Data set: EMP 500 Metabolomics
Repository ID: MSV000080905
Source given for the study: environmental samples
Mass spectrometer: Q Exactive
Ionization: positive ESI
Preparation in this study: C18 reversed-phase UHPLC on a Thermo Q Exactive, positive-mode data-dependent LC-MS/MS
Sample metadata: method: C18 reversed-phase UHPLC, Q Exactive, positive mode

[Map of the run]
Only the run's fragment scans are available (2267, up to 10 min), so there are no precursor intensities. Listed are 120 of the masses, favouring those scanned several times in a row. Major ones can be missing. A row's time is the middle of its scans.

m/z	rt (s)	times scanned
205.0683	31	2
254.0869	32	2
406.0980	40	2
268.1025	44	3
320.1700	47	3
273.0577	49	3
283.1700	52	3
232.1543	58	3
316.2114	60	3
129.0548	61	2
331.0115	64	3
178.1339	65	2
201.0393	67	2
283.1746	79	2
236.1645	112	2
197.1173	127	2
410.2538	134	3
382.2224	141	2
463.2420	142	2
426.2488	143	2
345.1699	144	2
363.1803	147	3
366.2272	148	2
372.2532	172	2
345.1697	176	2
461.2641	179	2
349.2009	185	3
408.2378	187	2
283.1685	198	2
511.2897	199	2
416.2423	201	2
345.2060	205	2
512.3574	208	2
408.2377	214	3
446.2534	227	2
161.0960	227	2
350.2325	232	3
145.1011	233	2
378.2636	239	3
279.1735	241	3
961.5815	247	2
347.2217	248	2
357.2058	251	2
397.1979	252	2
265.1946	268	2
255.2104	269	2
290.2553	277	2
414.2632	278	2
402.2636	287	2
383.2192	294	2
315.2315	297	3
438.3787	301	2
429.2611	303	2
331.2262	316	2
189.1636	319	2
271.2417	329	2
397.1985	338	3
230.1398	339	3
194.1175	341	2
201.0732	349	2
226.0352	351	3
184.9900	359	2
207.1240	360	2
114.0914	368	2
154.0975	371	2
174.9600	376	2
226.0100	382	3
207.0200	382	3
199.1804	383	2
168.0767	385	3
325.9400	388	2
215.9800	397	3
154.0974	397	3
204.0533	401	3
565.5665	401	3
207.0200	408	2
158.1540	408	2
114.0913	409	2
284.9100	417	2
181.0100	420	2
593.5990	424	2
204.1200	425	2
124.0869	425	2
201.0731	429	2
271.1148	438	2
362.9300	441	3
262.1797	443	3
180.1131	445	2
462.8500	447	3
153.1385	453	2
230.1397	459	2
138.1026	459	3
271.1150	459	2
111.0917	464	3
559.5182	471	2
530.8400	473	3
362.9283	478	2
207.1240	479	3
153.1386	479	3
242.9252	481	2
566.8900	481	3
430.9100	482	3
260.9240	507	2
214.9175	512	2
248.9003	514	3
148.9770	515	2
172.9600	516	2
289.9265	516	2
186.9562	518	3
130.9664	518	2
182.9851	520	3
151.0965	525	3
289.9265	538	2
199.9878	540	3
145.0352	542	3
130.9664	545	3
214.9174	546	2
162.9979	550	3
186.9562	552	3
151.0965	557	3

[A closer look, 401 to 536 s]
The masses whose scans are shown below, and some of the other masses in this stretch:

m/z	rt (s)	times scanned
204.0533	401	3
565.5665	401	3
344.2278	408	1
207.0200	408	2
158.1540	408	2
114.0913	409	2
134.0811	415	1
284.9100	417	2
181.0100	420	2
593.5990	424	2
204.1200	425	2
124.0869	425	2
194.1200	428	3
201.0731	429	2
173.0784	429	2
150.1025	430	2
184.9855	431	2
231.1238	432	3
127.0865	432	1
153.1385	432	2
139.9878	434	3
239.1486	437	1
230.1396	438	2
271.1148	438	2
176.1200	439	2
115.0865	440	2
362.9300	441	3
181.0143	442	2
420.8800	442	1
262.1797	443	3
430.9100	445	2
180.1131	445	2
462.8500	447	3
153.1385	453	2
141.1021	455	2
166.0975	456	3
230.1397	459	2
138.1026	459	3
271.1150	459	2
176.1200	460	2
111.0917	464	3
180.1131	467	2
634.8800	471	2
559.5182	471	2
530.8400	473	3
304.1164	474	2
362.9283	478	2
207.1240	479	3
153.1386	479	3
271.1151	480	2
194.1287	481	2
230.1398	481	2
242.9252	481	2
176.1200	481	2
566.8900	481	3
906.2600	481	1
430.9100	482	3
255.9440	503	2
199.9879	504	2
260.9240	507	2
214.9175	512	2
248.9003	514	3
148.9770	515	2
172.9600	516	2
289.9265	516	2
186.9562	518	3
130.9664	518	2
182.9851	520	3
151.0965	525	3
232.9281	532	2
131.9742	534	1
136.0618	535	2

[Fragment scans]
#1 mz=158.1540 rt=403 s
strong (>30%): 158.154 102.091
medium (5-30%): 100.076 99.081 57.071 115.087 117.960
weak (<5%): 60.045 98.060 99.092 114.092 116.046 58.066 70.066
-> Likely formula C9H19NO ([M+H]+, ion C9H20NO+).
Peaks:
  158.154: precursor
  114.092: C6H12NO+ (loss of C3H8)
  102.091: C5H12NO+ (loss of C4H8)
  100.076: C5H10NO+ (loss of C4H10)
  99.081: C6H11O+ (loss of C3H9N)
  70.066: C4H8N+ (loss of C5H12O)
  60.045: C2H6NO+ (loss of C7H14)
  58.066: C3H8N+
  57.071: C4H9+
Ranked candidates for C9H19NO [M+H]+:
  N,N-dibutylformamide, CCCCN(C=O)CCCC: 0.08
  N-heptylacetamide, CCCCCCCNC(C)=O: 0.05
  3-methyl-N-propylpentanamide, CCCNC(=O)CC(C)CC: 0.05
  not listed: 0.82

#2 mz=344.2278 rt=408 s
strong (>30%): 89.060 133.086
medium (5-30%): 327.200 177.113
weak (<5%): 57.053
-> heptaethylene glycol, OCCOCCOCCOCCOCCOCCOCCO; C14H30O8, [M+NH4]+. No standard was run. Likely class: Organooxygen compounds.
Peaks:
  327.200: C14H31O8+ (loss of NH3)
  177.113: C8H17O4+
  133.086: C6H13O3+
  89.060: C4H9O2+
Ranked candidates for C14H30O8 [M+NH4]+:
  heptaethylene glycol, OCCOCCOCCOCCOCCOCCOCCO: 0.96
  not listed: 0.04

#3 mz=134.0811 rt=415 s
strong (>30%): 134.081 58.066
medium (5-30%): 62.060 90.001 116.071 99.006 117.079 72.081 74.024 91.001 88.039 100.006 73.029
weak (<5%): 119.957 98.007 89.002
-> Ion formula C5H12NO3+; adduct and structure open.
Peaks:
  134.081: precursor
  116.071: C5H10NO2+ (loss of H2O)
  88.039: C3H6NO2+ (loss of C2H6O)
  74.024: C2H4NO2+ (loss of C3H8O)
  73.029: C3H5O2+ (loss of C2H7NO)
  72.081: C4H10N+ (loss of CH2O3)
  62.060: C2H8NO+ (loss of C3H4O2)
  58.066: C3H8N+ (loss of C2H4O3)

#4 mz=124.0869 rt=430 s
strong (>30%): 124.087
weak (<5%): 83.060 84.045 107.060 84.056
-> Ion formula C6H10N3+; adduct and structure open. Likely class: Diazines.
Peaks:
  124.087: precursor
  107.060: C6H7N2+ (loss of NH3)
  84.056: C3H6N3+ (loss of C3H4)
  83.060: C4H7N2+ (loss of C2H3N)

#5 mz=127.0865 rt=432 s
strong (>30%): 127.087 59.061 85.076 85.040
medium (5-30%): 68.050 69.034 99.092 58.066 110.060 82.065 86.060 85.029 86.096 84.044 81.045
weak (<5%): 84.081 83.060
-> Likely formula C6H10N2O ([M+H]+, ion C6H11N2O+).
Peaks:
  127.087: precursor
  110.060: C6H8NO+ (loss of NH3)
  99.092: C5H11N2+ (loss of CO)
  86.060: C4H8NO+ (loss of C2H3N)
  85.076: C4H9N2+ (loss of C2H2O)
  85.040: C3H5N2O+ (loss of C3H6)
  84.044: C4H6NO+ (loss of C2H5N)
  82.065: C5H8N+ (loss of CH3NO)
  81.045: C4H5N2+ (loss of C2H6O)
  69.034: C4H5O+ (loss of C2H6N2)
  68.050: C4H6N+ (loss of C2H5NO)
  59.061: C2H7N2+ (loss of C4H4O)
  58.066: C3H8N+ (loss of C3H3NO)
Ranked candidates for C6H10N2O [M+H]+:
  2,4-dimethyl-4,5-dihydro-1H-pyrimidin-6-one, CC1=NC(C)CC(=O)N1: 0.45
  2-methyl-1,4,5,6-tetrahydro-1,3-diazepin-7-one, CC1=NCCCC(=O)N1: 0.06
  not listed: 0.49

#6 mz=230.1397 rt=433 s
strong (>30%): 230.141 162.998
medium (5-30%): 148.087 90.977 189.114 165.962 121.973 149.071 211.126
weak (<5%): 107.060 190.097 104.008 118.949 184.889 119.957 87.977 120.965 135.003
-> Tentative composition C12H16N5+. This scan alone may not settle the call.

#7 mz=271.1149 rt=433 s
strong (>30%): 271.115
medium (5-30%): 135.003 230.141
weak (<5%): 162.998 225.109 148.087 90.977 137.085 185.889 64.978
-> Reads as inorganic or metal-containing ion. This scan alone may not settle the call.

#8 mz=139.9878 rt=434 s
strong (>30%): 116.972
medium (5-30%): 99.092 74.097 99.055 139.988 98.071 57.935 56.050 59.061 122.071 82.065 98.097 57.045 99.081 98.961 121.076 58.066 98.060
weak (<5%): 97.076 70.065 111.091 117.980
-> Reads as nickel adduct ion (NiC4H6N2+).

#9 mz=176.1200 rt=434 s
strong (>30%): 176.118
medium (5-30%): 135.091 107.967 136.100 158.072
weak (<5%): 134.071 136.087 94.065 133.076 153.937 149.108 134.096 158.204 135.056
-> Tentative composition C10H14N3+.
Peaks:
  176.118: precursor
  149.108: C9H13N2+ (loss of HCN)
  136.100: C8H12N2+•
  136.087: C7H10N3+ (loss of C3H4)
  135.091: C8H11N2+ (loss of C2H3N)
  134.096: C9H12N+ (loss of CH2N2)
  134.071: C7H8N3+ (loss of C3H6)
  133.076: C8H9N2+ (loss of C2H5N)
  94.065: C6H8N+ (loss of C4H6N2)

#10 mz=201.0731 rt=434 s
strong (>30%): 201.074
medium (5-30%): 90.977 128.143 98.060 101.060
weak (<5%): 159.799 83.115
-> Tentative composition C8H10N4NaO+. Another ion of the same compound would help confirm this.

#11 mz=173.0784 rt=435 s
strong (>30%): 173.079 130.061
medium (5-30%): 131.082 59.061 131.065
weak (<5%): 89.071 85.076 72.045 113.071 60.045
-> Fragments with one fitting formula: 131.082 C5H11N2O2+.

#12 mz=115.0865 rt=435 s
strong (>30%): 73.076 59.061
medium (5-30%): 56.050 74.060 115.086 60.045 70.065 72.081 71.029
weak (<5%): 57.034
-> Likely formula C5H10N2O ([M+H]+, ion C5H11N2O+).
Peaks:
  115.086: precursor
  74.060: C3H8NO+ (loss of C2H3N)
  73.076: C3H9N2+ (loss of C2H2O)
  72.081: C4H10N+ (loss of HNCO)
  70.065: C4H8N+ (loss of CH3NO)
  60.045: C2H6NO+ (loss of C3H5N)
  59.061: C2H7N2+ (loss of C3H4O)
  56.050: C3H6N+ (loss of C2H5NO)
Ranked candidates for C5H10N2O [M+H]+:
  N-(1-aminopropylidene)acetamide, CCC(N)=NC(C)=O: 0.11
  N-ethanimidoyl-N-methylacetamide, CC(=N)N(C)C(C)=O: 0.05
  not listed: 0.84

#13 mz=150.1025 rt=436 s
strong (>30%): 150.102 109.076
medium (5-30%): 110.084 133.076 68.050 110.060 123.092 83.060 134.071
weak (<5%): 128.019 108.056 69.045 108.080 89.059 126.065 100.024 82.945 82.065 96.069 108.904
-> Ion formula C8H12N3+; adduct and structure open.
Peaks:
  150.102: precursor
  134.071: C7H8N3+ (loss of CH4)
  133.076: C8H9N2+ (loss of NH3)
  123.092: C7H11N2+ (loss of HCN)
  109.076: C6H9N2+ (loss of C2H3N)
  108.080: C7H10N+ (loss of CH2N2)
  108.056: C5H6N3+ (loss of C3H6)
  83.060: C4H7N2+ (loss of C4H5N)
  69.045: C3H5N2+ (loss of C5H7N)
  68.050: C4H6N+ (loss of C4H6N2)

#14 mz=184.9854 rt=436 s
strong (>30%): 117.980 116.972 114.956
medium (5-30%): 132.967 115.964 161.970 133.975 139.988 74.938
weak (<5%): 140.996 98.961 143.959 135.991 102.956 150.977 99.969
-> Reads as inorganic or metal-containing ion.

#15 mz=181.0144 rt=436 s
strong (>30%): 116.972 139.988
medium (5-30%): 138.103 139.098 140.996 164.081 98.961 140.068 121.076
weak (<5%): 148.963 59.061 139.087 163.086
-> Reads as nickel adduct ion (NiC6H9N3+).

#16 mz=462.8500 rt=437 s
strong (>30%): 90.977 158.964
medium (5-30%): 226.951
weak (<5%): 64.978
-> Reads as salt cluster ion (C4H8O10Cl2Na6K+).

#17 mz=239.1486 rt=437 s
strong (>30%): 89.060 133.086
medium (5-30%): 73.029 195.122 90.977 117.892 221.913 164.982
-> Likely pentaethylene glycol, OCCOCCOCCOCCOCCO (C10H22O6, [M+H]+). Likely class: Organooxygen compounds.
Peaks:
  195.122: C8H19O5+ (loss of C2H4O)
  133.086: C6H13O3+
  89.060: C4H9O2+
  73.029: C3H5O2+
Ranked candidates for C10H22O6 [M+H]+:
  pentaethylene glycol, OCCOCCOCCOCCOCCO: 0.85
  not listed: 0.15

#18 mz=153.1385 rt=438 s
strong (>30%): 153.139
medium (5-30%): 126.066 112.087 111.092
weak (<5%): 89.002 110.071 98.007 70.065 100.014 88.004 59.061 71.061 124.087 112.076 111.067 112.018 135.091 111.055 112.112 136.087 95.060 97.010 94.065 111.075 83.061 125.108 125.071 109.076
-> Tentative composition C9H17N2+.

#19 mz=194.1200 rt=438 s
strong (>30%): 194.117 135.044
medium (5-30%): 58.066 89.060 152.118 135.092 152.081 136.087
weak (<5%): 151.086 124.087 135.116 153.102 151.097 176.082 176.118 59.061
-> Likely formula C11H15NO2 ([M+H]+, ion C11H16NO2+).
Peaks:
  194.117: precursor
  135.044: C8H7O2+ (loss of C3H9N)
  58.066: C3H8N+

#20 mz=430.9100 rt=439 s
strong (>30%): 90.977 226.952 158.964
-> Reads as salt cluster ion.

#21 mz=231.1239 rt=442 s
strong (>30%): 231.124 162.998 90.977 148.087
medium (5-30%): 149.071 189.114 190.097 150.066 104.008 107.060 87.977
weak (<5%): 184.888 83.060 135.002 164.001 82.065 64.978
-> Ion formula C12H15N4O+; adduct and structure open. This scan alone may not settle the call.
Peaks:
  231.124: precursor
  190.097: C10H12N3O+ (loss of C2H3N)
  189.114: C10H13N4+ (loss of C2H2O)
  150.066: C7H8N3O+ (loss of C5H7N)
  149.071: C8H9N2O+ (loss of C4H6N2)
  148.087: C8H10N3+ (loss of C4H5NO)
  107.060: C6H7N2+
  83.060: C4H7N2+

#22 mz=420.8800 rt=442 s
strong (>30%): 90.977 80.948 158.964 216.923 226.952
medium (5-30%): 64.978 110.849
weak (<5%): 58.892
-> Reads as inorganic or metal-containing ion.

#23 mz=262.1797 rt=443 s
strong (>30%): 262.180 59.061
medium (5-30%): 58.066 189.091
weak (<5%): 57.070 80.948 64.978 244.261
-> Tentative composition C16H24NO2+. This scan alone may not settle the call.
Peaks:
  262.180: precursor
  189.091: C12H13O2+ (loss of C4H11N)
  58.066: C3H8N+
  57.070: C4H9+

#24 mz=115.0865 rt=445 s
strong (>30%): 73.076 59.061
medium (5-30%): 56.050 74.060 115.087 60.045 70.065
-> Likely formula C5H10N2O ([M+H]+, ion C5H11N2O+).
Peaks:
  115.087: precursor
  74.060: C3H8NO+ (loss of C2H3N)
  73.076: C3H9N2+ (loss of C2H2O)
  70.065: C4H8N+ (loss of CH3NO)
  60.045: C2H6NO+ (loss of C3H5N)
  59.061: C2H7N2+ (loss of C3H4O)
  56.050: C3H6N+ (loss of C2H5NO)
Ranked candidates for C5H10N2O [M+H]+:
  N-(1-aminopropylidene)acetamide, CCC(N)=NC(C)=O: 0.11
  N-ethanimidoyl-N-methylacetamide, CC(=N)N(C)C(C)=O: 0.05
  not listed: 0.84

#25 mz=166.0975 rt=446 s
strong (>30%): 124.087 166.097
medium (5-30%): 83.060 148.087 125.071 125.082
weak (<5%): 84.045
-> Likely formula C8H11N3O ([M+H]+, ion C8H12N3O+).
Peaks:
  166.097: precursor
  148.087: C8H10N3+ (loss of H2O)
  125.071: C6H9N2O+ (loss of C2H3N)
  124.087: C6H10N3+ (loss of C2H2O)
  83.060: C4H7N2+ (loss of C4H5NO)
Ranked candidates for C8H11N3O [M+H]+:
  N-(2,5-dimethylpyrimidin-4-yl)acetamide, CC(=O)Nc1nc(C)ncc1C (in silico): 0.09
  CC(=O)Nc1cnc(C)nc1C (in silico): 0.04
  CC(=O)Nc1nc(C)cnc1C (in silico): 0.04
  not listed: 0.83

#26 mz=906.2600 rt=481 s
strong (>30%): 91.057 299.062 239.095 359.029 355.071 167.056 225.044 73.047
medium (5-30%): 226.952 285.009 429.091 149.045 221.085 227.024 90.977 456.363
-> Reads as siloxane background ion.

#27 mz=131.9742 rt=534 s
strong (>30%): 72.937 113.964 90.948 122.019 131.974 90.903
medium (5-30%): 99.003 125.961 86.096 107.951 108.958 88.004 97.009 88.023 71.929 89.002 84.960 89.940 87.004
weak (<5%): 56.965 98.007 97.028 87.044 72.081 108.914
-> Reads as inorganic or metal-containing ion.

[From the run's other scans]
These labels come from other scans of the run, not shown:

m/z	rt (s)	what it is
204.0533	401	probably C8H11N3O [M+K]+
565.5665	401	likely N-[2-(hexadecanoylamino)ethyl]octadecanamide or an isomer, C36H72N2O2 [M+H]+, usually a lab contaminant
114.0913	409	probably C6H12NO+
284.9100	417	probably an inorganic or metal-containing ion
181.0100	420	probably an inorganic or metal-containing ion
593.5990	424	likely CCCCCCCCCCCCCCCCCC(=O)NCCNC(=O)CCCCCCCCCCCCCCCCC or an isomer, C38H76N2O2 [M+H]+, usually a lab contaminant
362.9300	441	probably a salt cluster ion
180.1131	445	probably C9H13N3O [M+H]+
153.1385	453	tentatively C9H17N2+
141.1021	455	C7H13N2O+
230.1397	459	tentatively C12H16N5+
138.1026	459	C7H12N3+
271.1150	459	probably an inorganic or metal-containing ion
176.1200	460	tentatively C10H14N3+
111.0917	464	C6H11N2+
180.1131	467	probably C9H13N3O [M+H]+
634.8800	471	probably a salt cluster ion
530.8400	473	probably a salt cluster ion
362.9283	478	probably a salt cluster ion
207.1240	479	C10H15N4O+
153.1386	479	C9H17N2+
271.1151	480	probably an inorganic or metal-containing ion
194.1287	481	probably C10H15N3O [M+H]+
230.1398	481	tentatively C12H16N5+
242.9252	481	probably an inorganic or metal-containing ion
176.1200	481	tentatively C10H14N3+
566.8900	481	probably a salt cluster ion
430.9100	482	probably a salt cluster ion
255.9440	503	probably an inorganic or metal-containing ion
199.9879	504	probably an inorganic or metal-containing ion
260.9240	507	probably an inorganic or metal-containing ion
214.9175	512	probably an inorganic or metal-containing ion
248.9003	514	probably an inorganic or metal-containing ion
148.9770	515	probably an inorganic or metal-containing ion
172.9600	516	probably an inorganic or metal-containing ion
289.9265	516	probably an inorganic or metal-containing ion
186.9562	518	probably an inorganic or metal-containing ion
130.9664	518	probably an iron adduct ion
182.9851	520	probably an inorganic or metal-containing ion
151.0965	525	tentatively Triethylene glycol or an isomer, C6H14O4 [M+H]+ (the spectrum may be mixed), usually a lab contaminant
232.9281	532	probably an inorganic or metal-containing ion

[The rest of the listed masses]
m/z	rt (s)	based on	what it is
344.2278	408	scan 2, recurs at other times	heptaethylene glycol, C14H30O8 [M+NH4]+, usually a lab contaminant (perhaps background, or a peak's tail)
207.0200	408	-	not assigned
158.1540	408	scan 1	probably C9H19NO [M+H]+
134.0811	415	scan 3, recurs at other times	C5H12NO3+ (perhaps background, or a peak's tail)
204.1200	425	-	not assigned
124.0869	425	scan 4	C6H10N3+
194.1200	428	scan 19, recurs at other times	probably C11H15NO2 [M+H]+ (perhaps background, or a peak's tail)
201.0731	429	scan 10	tentatively C8H10N4NaO+
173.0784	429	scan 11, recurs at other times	not assigned (perhaps background, or a peak's tail)
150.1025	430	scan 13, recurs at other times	C8H12N3+ (perhaps background, or a peak's tail)
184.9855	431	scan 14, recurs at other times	probably an inorganic or metal-containing ion (perhaps background, or a peak's tail)
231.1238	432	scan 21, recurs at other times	probably C12H15N4O+ (perhaps background, or a peak's tail)
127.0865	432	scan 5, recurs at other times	probably C6H10N2O [M+H]+ (perhaps background, or a peak's tail)
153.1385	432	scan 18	tentatively C9H17N2+
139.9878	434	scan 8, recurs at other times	probably a nickel adduct ion (perhaps background, or a peak's tail)
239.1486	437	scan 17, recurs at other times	likely pentaethylene glycol, C10H22O6 [M+H]+, usually a lab contaminant (perhaps background, or a peak's tail)
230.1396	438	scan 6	tentatively C12H16N5+
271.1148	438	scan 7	probably an inorganic or metal-containing ion
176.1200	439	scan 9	tentatively C10H14N3+
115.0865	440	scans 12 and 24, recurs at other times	probably C5H10N2O [M+H]+ (perhaps background, or a peak's tail)
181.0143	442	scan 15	probably a nickel adduct ion
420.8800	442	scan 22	probably an inorganic or metal-containing ion
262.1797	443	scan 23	tentatively C16H24NO2+
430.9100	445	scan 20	probably a salt cluster ion
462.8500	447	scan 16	probably a salt cluster ion
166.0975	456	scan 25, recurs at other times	probably C8H11N3O [M+H]+ (perhaps background, or a peak's tail)
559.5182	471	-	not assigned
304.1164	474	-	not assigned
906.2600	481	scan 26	probably a siloxane background ion
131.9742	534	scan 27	probably an inorganic or metal-containing ion
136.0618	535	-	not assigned